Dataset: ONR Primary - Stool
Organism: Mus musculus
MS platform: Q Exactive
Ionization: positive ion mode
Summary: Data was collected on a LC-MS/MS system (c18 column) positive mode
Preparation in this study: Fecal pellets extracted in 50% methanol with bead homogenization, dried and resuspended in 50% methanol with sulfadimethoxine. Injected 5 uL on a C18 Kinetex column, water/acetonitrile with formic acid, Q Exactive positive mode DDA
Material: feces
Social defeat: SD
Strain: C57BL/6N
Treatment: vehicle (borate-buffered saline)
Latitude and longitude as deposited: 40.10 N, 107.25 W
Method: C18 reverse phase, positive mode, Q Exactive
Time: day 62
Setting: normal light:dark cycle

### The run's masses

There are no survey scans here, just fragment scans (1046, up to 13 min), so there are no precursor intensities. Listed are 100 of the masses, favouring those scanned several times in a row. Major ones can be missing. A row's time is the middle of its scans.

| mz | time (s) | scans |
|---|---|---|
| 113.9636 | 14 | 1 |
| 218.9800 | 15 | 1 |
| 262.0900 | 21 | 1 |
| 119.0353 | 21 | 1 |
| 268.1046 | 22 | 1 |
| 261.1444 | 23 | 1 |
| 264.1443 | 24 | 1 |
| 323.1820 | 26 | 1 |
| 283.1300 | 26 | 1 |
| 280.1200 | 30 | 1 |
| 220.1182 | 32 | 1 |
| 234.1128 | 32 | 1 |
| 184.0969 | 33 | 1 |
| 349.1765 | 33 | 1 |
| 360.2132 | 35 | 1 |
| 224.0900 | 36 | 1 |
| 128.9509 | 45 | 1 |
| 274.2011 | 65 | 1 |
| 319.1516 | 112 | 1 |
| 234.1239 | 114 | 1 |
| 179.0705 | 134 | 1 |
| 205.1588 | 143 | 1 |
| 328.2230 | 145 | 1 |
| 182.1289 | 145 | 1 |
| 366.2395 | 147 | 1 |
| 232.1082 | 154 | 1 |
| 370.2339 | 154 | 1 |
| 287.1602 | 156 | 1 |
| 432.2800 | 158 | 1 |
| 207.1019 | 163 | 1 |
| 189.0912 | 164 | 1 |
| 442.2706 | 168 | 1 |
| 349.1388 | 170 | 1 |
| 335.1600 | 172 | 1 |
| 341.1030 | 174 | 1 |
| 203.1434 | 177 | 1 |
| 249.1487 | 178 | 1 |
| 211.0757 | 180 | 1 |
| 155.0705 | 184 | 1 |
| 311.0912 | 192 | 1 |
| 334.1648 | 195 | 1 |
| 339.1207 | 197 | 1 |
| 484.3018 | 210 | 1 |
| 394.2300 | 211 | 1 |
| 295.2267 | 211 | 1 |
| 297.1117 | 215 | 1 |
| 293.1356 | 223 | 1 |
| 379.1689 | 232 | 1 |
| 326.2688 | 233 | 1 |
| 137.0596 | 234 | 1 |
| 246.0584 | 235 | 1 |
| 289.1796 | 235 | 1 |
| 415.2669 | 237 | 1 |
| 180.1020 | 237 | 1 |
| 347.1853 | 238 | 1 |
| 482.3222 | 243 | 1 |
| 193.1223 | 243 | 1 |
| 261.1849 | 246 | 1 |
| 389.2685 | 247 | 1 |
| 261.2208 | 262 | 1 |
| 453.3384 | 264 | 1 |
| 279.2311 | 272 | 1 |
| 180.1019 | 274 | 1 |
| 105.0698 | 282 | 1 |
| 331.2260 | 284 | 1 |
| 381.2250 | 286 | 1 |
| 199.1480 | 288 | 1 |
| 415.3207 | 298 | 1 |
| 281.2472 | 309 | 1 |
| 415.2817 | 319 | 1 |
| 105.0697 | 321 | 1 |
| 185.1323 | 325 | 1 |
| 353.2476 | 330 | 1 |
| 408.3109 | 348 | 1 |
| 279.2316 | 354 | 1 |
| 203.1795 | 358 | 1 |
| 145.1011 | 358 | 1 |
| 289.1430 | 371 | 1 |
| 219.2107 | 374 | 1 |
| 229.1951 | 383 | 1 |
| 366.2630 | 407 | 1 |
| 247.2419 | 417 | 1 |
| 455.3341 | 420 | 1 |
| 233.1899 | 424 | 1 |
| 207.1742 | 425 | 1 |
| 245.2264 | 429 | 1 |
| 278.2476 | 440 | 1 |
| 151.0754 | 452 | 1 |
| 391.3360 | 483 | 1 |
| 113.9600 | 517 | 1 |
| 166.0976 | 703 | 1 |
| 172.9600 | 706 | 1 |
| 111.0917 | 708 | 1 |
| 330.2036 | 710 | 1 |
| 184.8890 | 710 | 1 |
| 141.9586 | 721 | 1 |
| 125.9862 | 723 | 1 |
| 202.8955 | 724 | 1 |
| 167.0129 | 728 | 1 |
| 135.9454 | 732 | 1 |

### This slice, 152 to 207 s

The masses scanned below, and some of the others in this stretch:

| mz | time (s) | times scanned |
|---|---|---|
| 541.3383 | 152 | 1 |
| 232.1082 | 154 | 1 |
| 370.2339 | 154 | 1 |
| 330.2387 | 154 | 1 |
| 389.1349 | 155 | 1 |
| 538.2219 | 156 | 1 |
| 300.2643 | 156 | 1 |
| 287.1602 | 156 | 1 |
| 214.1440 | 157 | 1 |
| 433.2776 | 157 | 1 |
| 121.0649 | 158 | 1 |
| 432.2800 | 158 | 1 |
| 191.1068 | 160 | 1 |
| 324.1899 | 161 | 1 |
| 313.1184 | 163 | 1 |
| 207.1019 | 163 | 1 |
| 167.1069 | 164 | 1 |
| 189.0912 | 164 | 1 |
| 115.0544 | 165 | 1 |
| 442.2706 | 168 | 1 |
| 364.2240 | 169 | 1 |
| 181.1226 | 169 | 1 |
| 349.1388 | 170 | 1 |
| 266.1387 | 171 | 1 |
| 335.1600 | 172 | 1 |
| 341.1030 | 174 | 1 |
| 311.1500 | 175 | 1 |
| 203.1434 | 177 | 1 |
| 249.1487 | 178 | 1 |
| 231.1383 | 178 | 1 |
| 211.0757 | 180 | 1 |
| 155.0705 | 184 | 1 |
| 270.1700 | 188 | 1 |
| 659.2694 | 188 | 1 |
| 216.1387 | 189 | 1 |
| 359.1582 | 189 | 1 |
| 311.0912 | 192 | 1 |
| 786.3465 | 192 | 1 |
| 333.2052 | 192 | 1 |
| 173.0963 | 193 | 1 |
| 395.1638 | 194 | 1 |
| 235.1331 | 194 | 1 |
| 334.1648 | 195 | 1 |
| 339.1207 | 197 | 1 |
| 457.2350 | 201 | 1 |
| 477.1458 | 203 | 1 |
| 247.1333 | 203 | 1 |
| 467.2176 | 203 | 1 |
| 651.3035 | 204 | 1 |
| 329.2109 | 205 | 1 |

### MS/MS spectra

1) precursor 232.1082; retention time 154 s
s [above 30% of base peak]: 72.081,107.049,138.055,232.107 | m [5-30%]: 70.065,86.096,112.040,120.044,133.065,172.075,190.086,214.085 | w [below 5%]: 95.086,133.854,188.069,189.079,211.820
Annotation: Best ion formula, uncertain: C12H14N3O2+.
Peaks:
- 232.107 = C12H14N3O2+ precursor
- 190.086 = C11H12NO2+ (loss of CH2N2)
- 172.075 = C11H10NO+ (loss of CH4N2O)
- 138.055 = C7H8NO2+ (loss of C5H6N2)
- 133.065 = C9H9O+ (loss of C3H5N3O)
- 120.044 = C7H6NO+
- 112.040 = C5H6NO2+
- 107.049 = C7H7O+
- 95.086 = C7H11+
- 72.081 = C4H10N+
- 70.065 = C4H8N+

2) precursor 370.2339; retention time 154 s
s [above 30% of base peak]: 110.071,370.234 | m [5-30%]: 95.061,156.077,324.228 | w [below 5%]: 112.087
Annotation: Best ion formula, uncertain: C18H32N3O5+. Likely class: Carboxylic acids and derivatives.
Peaks:
- 370.234 = C18H32N3O5+ precursor
- 324.228 = C17H30N3O3+ (loss of CH2O2)
- 156.077 = C6H10N3O2+
- 112.087 = C5H10N3+
- 110.071 = C5H8N3+
- 95.061 = C5H7N2+

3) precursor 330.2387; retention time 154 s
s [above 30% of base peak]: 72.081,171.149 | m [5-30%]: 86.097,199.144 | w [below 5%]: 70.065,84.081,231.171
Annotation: C16H32N3O4+; most likely C16H31N3O4 as [M+H]+. No structure assigned.
Peaks:
- 199.144 = C10H19N2O2+
- 171.149 = C9H19N2O+
- 86.097 = C5H12N+
- 84.081 = C5H10N+
- 72.081 = C4H10N+
- 70.065 = C4H8N+
Candidates for C16H31N3O4 [M+H]+, with the chance of each:
- 0.29 Val-Val-Leu, CC(C)CC(NC(=O)C(NC(=O)C(N)C(C)C)C(C)C)C(=O)O
- 0.18 Val-Val-Ile, CCC(C)C(NC(=O)C(NC(=O)C(N)C(C)C)C(C)C)C(=O)O
- 0.53 none of these

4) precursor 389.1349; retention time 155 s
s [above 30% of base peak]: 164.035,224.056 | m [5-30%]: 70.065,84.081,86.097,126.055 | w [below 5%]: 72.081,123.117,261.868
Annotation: C19H21N2O7+; most likely C19H20N2O7 as [M+H]+. No structure assigned. Likely class: Carboxylic acids and derivatives. A better scan would help confirm this.
Peaks:
- 224.056 = C10H10NO5+
- 164.035 = C8H6NO3+
- 126.055 = C6H8NO2+
- 86.097 = C5H12N+
- 84.081 = C5H10N+
- 70.065 = C4H8N+

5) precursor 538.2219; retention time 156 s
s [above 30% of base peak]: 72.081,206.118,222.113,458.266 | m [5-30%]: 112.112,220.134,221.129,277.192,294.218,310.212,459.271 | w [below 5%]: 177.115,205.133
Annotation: C25H36N3O8S+; most likely C25H35N3O8S as [M+H]+. No structure assigned.
Peaks:
- 458.266 = C25H36N3O5+ (loss of SO3)
- 310.212 = C16H28N3O3+
- 294.218 = C16H28N3O2+
- 277.192 = C16H25N2O2+
- 222.113 = C12H16NO3+
- 221.129 = C12H17N2O2+
- 220.134 = C13H18NO2+
- 206.118 = C12H16NO2+
- 205.133 = C12H17N2O+
- 112.112 = C7H14N+
- 72.081 = C4H10N+

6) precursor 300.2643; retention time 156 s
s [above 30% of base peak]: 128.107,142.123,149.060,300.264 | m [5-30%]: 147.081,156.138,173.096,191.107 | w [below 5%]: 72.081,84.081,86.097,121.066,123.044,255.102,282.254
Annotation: Best ion formula, uncertain: C16H34N3O2+. A better scan would help confirm this.
Peaks:
- 300.264 = C16H34N3O2+ precursor
- 156.138 = C9H18NO+
- 149.060 = C9H9O2+
- 147.081 = C10H11O+
- 142.123 = C8H16NO+
- 128.107 = C7H14NO+
- 121.066 = C8H9O+
- 86.097 = C5H12N+
- 72.081 = C4H10N+

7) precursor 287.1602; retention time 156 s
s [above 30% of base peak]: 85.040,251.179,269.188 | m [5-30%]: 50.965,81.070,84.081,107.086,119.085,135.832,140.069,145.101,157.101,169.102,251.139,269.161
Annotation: C13H23N2O5+; most likely C13H22N2O5 as [M+H]+. No structure assigned. A better scan would help confirm this.
Peaks:
- 251.139 = C13H19N2O3+ (loss of 2 H2O)
- 157.101 = C12H13+
- 145.101 = C11H13+
- 119.085 = C9H11+
- 107.086 = C8H11+
- 85.040 = C3H5N2O+
- 84.081 = C5H10N+
- 81.070 = C6H9+
Candidates for C13H22N2O5 [M+H]+, with the chance of each:
- 0.12 O=C(O)CCCCCCCC(C(=O)O)C1CNC(=O)N1 (in silico)
- 0.88 none of these

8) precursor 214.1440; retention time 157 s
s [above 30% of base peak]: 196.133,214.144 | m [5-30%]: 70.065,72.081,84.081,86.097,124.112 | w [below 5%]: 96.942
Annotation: The ion is C11H20NO3+.
Peaks:
- 214.144 = C11H20NO3+ precursor
- 196.133 = C11H18NO2+ (loss of H2O)
- 124.112 = C8H14N+ (loss of C3H6O3)
- 86.097 = C5H12N+
- 84.081 = C5H10N+
- 72.081 = C4H10N+
- 70.065 = C4H8N+

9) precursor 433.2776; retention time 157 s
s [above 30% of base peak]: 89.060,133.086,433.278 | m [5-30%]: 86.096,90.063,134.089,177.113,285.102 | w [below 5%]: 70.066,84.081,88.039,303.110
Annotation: C18H37N6O6+; most likely C18H33N5O6 as [M+NH4]+. No structure assigned. This ion alone may not settle the call.
Peaks:
- 433.278 = C18H37N6O6+ precursor
- 133.086 = C6H13O3+
- 89.060 = C4H9O2+
- 86.096 = C5H12N+

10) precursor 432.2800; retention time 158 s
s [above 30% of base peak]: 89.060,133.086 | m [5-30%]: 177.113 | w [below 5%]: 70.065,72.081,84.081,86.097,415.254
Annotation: Likely Nonaethylene glycol, OCCOCCOCCOCCOCCOCCOCCOCCOCCO (C18H38O10, [M+NH4]+). Likely class: Organooxygen compounds.
Peaks:
- 177.113 = C8H17O4+
- 133.086 = C6H13O3+
- 89.060 = C4H9O2+
Candidates for C18H38O10 [M+NH4]+, with the chance of each:
- 0.86 Nonaethylene glycol, OCCOCCOCCOCCOCCOCCOCCOCCOCCO
- 0.14 none of these

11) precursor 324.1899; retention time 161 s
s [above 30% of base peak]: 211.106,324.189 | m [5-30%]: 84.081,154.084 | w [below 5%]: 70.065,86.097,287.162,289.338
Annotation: C14H27N3NaO4+; most likely C14H27N3O4 as [M+Na]+. No structure assigned.
Peaks:
- 324.189 = C14H27N3NaO4+ precursor
- 211.106 = C8H16N2NaO3+
- 154.084 = C6H13NNaO2+
- 86.097 = C5H12N+
- 84.081 = C5H10N+
- 70.065 = C4H8N+

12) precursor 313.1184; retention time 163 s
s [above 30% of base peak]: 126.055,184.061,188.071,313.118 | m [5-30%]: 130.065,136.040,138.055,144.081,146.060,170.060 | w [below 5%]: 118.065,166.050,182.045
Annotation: Tentatively Calipyridone C, Cc1cc(O)cc(=O)n1C(Cc1c[nH]c2ccccc12)C(=O)O (C17H16N2O4, [M+H]+).
Peaks:
- 313.118 = C17H17N2O4+ precursor
- 188.071 = C11H10NO2+
- 184.061 = C8H10NO4+
- 170.060 = C11H8NO+
- 146.060 = C9H8NO+
- 144.081 = C10H10N+
- 138.055 = C7H8NO2+
- 136.040 = C7H6NO2+
- 130.065 = C9H8N+
- 126.055 = C6H8NO2+
Candidates for C17H16N2O4 [M+H]+, with the chance of each:
- 0.52 Calipyridone C, Cc1cc(O)cc(=O)n1C(Cc1c[nH]c2ccccc12)C(=O)O
- 0.48 none of these

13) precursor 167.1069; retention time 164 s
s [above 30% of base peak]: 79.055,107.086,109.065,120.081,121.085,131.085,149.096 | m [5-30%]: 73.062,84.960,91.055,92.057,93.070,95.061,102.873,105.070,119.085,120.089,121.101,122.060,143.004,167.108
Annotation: Mass differences fit H2O to 149.096, 2 H2O to 131.085, CH2O2 to 121.101, C2H4O2 to 107.086. Fragments with one fitting formula: 149.096 C10H13O+, 122.060 C7H8NO+, 121.101 C9H13+, 120.081 C8H10N+, 119.085 C9H11+, 109.065 C7H9O+, 107.086 C8H11+, 105.070 C8H9+, 95.061 C5H7N2+, 93.070 C7H9+, 91.055 C7H7+, 79.055 C6H7+. Possible markers: 120.081 (phenylalanine immonium).

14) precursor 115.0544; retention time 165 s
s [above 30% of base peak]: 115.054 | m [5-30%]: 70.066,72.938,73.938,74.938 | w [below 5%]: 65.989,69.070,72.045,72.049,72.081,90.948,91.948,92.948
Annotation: No confident match or formula.

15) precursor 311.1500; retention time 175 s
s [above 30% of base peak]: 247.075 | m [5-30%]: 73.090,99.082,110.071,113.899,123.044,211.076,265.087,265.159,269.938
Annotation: Fragments with one fitting formula: 123.044 C7H7O2+, 110.071 C5H8N3+.

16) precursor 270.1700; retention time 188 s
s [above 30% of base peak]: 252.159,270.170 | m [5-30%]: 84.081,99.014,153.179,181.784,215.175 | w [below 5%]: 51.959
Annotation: Best ion formula, uncertain: C14H24NO4+.
Peaks:
- 270.170 = C14H24NO4+ precursor
- 252.159 = C14H22NO3+ (loss of H2O)
- 84.081 = C5H10N+

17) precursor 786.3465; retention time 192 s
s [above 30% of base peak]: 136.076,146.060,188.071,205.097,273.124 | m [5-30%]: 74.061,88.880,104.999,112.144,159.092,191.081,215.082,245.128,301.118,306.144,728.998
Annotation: Fragments with one fitting formula: 159.092 C10H11N2+, 136.076 C8H10NO+, 74.061 C3H8NO+. Possible markers: 159.092 (tryptophan immonium), 136.076 (tyrosine immonium).

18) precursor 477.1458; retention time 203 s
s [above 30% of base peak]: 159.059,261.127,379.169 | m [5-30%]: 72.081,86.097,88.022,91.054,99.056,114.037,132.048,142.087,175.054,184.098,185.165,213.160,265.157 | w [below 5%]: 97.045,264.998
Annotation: C19H30N2O8PS+; most likely C19H29N2O8PS as [M+H]+. No structure assigned.
Peaks:
- 379.169 = C19H27N2O4S+ (loss of H3PO4)
- 265.157 = C12H26O4P+
- 213.160 = C11H21N2O2+
- 185.165 = C10H21N2O+
- 184.098 = C9H14NO3+
- 159.059 = C6H11N2OS+
- 142.087 = C7H12NO2+
- 132.048 = C5H10NOS+
- 114.037 = C5H8NS+
- 99.056 = C4H7N2O+
- 91.054 = C7H7+
- 88.022 = C3H6NS+
- 86.097 = C5H12N+
- 72.081 = C4H10N+
Candidates for C19H29N2O8PS [M+H]+, with the chance of each:
- 0.22 CC(C)(COP(=O)(O)O)C(O)C(=O)NCCC(=O)NCCSC(=O)Cc1ccccc1 (in silico)
- 0.78 none of these

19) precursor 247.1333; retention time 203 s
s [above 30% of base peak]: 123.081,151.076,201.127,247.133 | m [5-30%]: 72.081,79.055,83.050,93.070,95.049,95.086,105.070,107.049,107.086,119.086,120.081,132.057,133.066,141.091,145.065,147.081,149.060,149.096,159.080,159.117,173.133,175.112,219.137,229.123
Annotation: Mass differences fit H2O to 229.123, CO to 219.137, CH2O2 to 201.127, C2H2O3 to 173.133. Fragments with one fitting formula: 173.133 C13H17+, 159.117 C12H15+, 149.096 C10H13O+, 141.091 C8H13O2+, 123.081 C8H11O+, 119.086 C9H11+, 107.086 C8H11+, 107.049 C7H7O+, 105.070 C8H9+, 95.086 C7H11+, 95.049 C6H7O+, 93.070 C7H9+, 83.050 C5H7O+, 79.055 C6H7+, 72.081 C4H10N+.

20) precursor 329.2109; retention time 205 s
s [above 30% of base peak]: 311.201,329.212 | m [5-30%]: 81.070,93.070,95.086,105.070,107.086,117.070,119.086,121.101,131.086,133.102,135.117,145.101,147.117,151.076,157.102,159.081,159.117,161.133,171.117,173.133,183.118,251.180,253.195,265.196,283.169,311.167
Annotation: The ion is C21H29O3+.
Peaks:
- 329.212 = C21H29O3+ precursor
- 311.201 = C21H27O2+ (loss of H2O)
- 283.169 = C19H23O2+ (loss of C2H6O)
- 265.196 = C20H25+ (loss of CH2O2 + H2O)
- 253.195 = C19H25+ (loss of C2H4O3)
- 251.180 = C19H23+ (loss of C2H6O3)
- 183.118 = C14H15+
- 173.133 = C13H17+
- 171.117 = C13H15+
- 161.133 = C12H17+
- 159.117 = C12H15+
- 159.081 = C11H11O+
- 157.102 = C12H13+
- 151.076 = C9H11O2+
- 147.117 = C11H15+
- 145.101 = C11H13+
- 135.117 = C10H15+
- 133.102 = C10H13+
- 131.086 = C10H11+
- 121.101 = C9H13+
- 119.086 = C9H11+
- 117.070 = C9H9+
- 107.086 = C8H11+
- 105.070 = C8H9+
- 95.086 = C7H11+
- 93.070 = C7H9+
- 81.070 = C6H9+

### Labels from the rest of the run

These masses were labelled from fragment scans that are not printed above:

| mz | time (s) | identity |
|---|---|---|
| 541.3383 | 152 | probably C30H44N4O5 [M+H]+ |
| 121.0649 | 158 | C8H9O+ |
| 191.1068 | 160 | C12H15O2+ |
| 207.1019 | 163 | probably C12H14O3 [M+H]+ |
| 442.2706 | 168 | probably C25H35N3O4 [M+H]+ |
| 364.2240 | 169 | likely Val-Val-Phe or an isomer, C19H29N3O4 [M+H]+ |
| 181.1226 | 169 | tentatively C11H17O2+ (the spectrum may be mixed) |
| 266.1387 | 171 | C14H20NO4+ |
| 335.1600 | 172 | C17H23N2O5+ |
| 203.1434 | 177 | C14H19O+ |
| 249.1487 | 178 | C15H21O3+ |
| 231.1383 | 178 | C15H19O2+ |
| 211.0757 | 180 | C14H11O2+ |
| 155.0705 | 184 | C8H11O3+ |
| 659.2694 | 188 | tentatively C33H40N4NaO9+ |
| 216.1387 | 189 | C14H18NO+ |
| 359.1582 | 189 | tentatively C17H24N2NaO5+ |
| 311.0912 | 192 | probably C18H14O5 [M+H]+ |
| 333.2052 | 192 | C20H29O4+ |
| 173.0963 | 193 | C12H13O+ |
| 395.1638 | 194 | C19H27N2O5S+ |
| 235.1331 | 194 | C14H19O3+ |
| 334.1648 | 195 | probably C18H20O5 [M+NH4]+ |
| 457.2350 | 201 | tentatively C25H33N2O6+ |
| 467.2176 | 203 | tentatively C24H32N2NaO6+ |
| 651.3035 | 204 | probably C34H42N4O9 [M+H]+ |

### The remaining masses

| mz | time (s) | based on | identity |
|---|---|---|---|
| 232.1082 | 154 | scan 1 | tentatively C12H14N3O2+ |
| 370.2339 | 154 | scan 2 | tentatively C18H32N3O5+ |
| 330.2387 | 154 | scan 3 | probably C16H31N3O4 [M+H]+ |
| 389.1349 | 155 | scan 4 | probably C19H20N2O7 [M+H]+ |
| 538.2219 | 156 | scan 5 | probably C25H35N3O8S [M+H]+ |
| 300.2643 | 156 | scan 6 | tentatively C16H34N3O2+ |
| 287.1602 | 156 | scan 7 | probably C13H22N2O5 [M+H]+ |
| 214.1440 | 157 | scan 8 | C11H20NO3+ |
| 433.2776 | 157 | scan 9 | probably C18H33N5O6 [M+NH4]+ |
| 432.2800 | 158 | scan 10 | likely Nonaethylene glycol, C18H38O10 [M+NH4]+, usually a lab contaminant |
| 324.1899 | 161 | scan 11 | probably C14H27N3O4 [M+Na]+ |
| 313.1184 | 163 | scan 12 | tentatively Calipyridone C, C17H16N2O4 [M+H]+ |
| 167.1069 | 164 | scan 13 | unknown |
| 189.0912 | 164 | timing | probably [M+H-H2O]+ of the molecule that gives 207.1019 (C12H14O3) |
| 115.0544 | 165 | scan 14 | unknown |
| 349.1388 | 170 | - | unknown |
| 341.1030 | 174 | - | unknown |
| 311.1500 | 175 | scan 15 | unknown |
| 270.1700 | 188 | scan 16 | tentatively C14H24NO4+ |
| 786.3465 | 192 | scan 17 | unknown |
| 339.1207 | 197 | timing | probably [M+Na]+ of the molecule that gives 334.1648 (C18H20O5) |
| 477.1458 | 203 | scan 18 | probably C19H29N2O8PS [M+H]+ |
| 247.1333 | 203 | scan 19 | unknown |
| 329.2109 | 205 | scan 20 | C21H29O3+ |

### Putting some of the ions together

- At 163 s, 2 masses probably come from one molecule, C12H14O3: 207.1019 [M+H]+ and 189.0912 [M+H-H2O]+.
- At 195 s, 2 masses probably come from one molecule, C18H20O5: 334.1648 [M+NH4]+ and 339.1207 [M+Na]+.